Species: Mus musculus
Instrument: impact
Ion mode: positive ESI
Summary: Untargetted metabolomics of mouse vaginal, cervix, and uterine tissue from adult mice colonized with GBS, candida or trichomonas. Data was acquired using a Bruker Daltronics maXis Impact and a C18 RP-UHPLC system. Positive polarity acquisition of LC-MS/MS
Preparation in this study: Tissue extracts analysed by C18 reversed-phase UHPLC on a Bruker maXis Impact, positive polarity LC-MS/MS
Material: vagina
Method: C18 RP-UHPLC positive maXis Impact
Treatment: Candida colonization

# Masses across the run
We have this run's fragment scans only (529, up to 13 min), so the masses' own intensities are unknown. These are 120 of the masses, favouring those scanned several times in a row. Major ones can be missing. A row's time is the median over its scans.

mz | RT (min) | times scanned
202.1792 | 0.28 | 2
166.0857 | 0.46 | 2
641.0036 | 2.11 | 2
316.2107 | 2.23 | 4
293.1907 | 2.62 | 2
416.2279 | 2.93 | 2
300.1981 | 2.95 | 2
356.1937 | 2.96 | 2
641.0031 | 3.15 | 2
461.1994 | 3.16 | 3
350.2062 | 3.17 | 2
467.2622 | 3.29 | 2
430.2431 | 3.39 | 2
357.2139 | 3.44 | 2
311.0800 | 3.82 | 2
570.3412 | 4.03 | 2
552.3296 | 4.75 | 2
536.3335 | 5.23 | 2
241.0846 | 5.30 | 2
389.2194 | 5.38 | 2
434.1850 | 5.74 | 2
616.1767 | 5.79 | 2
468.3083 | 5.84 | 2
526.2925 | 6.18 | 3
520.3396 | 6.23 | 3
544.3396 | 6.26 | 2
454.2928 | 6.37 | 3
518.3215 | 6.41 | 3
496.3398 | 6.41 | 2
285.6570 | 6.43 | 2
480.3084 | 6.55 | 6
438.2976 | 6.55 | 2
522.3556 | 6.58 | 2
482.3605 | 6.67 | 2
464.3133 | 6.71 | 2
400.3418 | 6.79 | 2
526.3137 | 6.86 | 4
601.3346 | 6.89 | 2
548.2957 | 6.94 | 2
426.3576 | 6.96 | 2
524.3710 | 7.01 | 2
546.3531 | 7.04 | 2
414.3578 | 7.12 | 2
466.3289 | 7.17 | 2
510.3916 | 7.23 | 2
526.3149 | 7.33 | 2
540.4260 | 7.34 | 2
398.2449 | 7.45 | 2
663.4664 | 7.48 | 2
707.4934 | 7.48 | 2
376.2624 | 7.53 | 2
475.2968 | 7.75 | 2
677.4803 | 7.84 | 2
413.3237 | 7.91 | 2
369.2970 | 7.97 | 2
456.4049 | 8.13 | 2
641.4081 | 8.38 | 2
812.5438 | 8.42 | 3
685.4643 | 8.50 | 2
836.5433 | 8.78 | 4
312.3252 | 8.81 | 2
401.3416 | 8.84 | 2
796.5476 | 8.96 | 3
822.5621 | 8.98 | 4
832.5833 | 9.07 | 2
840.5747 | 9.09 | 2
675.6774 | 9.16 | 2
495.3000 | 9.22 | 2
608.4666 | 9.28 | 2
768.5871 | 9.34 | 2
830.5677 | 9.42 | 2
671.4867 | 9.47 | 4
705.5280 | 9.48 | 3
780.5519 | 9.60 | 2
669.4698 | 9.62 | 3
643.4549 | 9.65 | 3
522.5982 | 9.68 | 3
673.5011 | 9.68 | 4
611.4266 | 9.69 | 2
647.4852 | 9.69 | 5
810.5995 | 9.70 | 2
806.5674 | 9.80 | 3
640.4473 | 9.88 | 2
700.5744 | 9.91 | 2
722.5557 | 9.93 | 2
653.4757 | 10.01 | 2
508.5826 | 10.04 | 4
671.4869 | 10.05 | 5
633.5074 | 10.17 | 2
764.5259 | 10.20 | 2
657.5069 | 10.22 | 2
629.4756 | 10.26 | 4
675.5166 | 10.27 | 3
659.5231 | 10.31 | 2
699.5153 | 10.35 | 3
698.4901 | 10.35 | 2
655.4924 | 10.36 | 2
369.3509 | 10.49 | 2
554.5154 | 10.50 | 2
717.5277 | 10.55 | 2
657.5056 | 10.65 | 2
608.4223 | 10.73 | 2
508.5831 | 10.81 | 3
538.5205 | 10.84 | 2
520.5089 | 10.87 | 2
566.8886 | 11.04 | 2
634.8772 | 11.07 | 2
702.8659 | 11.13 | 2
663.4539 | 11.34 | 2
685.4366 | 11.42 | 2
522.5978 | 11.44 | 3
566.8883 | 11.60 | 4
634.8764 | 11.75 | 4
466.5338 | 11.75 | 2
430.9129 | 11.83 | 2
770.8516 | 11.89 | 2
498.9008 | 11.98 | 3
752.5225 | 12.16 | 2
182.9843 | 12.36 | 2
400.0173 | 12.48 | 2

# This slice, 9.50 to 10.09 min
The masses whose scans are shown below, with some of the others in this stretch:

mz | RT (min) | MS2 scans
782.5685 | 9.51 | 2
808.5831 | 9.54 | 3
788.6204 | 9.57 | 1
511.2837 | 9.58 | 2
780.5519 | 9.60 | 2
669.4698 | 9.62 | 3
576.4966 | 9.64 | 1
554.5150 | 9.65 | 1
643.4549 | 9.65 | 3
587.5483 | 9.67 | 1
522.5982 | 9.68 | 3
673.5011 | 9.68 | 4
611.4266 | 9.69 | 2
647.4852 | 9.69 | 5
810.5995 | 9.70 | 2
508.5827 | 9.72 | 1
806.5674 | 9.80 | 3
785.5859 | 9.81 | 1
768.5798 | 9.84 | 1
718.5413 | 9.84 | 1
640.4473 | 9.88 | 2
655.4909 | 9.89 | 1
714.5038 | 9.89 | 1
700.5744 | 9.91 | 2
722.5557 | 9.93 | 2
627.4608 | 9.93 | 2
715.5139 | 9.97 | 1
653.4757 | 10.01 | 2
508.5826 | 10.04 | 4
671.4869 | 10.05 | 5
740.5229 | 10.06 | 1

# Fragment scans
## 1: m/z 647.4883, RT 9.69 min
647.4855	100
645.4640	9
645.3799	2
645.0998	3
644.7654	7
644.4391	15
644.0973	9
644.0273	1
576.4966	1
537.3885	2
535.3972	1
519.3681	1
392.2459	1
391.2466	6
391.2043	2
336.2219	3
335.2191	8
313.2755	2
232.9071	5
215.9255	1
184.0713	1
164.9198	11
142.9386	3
Tentative composition C37H68NaO7+. A better scan would help confirm this.

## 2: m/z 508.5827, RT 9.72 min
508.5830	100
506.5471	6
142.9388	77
Tentative composition C35H74N+. A better scan would help confirm this.

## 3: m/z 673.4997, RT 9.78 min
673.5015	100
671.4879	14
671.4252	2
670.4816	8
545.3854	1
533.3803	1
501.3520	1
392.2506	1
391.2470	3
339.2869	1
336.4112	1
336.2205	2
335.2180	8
Tentative composition C39H70NaO7+. A better scan would help confirm this.

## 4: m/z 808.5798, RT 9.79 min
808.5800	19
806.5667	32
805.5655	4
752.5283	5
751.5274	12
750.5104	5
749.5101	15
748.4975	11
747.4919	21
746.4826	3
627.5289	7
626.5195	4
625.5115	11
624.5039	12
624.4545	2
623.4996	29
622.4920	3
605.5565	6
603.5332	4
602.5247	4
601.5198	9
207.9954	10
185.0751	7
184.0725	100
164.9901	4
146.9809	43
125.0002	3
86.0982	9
Tentative composition C44H84NNaO8P+. (p = 0.52). Likely class: Glycerophospholipids.
Fragment ions: m/z 146.9809 C2H5NaO4P+; m/z 601.5198 C39H69O4+; m/z 749.5101 C41H75NaO8P+ (loss of C3H9N); m/z 808.5800 precursor

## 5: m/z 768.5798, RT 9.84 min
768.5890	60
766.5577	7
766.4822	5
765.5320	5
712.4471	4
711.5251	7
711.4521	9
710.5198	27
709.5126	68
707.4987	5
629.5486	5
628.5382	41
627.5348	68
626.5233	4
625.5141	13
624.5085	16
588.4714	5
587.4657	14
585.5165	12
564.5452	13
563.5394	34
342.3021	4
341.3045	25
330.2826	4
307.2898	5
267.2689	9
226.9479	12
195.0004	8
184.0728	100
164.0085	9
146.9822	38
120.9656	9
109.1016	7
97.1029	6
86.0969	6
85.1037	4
Fragments with one fitting formula: 109.1016 C8H13+, 86.0969 C5H12N+.

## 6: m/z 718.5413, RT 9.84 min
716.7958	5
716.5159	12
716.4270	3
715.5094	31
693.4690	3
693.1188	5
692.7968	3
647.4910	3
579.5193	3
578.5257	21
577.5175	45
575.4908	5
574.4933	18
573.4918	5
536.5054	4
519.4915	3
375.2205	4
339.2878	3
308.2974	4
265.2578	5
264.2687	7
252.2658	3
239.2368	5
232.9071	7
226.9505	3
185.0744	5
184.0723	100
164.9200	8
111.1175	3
Tentative composition C39H77NO8P+. A better scan would help confirm this. (p = 0.65).
Fragment ions: m/z 239.2368 C16H31O+; m/z 264.2687 C18H34N+; m/z 574.4933 C33H69NO4P+ (loss of C6H8O4); m/z 577.5175 C37H69O4+ (loss of C2H8NO4P); m/z 578.5257 C33H73NO4P+ (loss of C6H4O4)

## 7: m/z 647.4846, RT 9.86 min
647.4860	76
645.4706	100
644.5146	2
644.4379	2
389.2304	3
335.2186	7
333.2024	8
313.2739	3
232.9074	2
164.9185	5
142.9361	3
Tentative composition C37H68NaO7+.

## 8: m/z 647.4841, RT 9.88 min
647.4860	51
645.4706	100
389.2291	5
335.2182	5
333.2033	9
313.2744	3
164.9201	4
Tentative composition C37H68NaO7+.

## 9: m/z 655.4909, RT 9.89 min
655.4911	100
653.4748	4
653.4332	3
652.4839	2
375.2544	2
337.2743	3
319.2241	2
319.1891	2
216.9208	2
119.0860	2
Tentative composition C39H68NaO6+.

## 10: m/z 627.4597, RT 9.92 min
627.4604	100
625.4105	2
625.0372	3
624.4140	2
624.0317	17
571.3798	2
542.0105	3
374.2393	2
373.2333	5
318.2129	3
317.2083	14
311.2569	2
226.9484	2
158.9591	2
Composition C37H64NaO6+; not identified further.

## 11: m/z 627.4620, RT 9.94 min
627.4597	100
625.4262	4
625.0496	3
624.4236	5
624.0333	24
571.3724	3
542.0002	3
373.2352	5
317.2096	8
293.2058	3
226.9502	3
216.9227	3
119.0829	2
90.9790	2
Composition C37H64NaO6+; not identified further. A better scan would help confirm this.

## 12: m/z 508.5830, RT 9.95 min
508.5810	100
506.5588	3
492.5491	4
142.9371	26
Tentative composition C35H74N+. A better scan would help confirm this.

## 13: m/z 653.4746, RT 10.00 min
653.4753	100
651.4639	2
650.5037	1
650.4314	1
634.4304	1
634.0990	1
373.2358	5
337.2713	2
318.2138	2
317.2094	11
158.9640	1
Tentative composition C39H66NaO6+. Another ion of the same compound would help confirm this. (p = 0.84).
Fragment ions: m/z 317.2094 C18H30NaO3+; m/z 337.2713 C19H38NaO3+; m/z 653.4753 precursor

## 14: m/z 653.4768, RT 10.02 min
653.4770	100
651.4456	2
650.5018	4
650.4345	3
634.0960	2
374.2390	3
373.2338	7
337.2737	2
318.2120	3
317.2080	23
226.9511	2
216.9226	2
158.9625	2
Tentative composition C39H66NaO6+. Another ion of the same compound would help confirm this. (p = 0.69).
Fragment ions: m/z 317.2080 C18H30NaO3+; m/z 337.2737 C21H37O3+; m/z 373.2338 C21H34NaO4+; m/z 653.4770 precursor

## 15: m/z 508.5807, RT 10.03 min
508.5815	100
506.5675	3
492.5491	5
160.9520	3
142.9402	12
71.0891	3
Tentative composition C35H74N+.

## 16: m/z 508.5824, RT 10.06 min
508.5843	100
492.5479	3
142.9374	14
Tentative composition C35H74N+. A better scan would help confirm this.

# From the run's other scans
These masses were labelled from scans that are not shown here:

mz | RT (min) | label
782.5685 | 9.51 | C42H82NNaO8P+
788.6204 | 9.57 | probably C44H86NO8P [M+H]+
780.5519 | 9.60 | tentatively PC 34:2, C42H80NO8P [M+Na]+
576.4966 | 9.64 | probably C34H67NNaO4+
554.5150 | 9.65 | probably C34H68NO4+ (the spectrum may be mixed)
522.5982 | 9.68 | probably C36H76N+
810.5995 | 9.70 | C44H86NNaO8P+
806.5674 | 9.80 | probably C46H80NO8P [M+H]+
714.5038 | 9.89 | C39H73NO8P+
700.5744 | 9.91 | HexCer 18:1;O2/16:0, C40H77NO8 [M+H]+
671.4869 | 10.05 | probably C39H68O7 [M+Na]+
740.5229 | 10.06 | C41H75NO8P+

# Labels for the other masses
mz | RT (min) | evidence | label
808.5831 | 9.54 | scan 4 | tentatively C44H84NNaO8P+
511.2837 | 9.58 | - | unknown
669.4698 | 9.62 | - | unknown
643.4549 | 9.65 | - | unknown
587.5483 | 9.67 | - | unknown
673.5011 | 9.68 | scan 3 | tentatively C39H70NaO7+
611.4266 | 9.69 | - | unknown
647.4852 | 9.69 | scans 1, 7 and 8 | tentatively C37H68NaO7+
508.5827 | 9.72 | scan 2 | tentatively C35H74N+
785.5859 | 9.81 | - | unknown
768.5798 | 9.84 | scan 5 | unknown
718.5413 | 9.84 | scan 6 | tentatively C39H77NO8P+
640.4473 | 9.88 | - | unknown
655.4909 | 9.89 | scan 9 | tentatively C39H68NaO6+
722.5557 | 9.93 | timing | probably [M+Na]+ of the molecule that gives 700.5744 (HexCer 18:1;O2/16:0)
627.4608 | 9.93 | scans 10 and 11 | probably C37H64NaO6+
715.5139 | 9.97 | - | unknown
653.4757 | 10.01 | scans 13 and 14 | tentatively C39H66NaO6+
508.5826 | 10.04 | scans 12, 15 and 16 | tentatively C35H74N+

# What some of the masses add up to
- At 9.91 min, 2 masses probably come from one molecule, HexCer 18:1;O2/16:0 (C40H77NO8): 700.5744 [M+H]+ and 722.5557 [M+Na]+.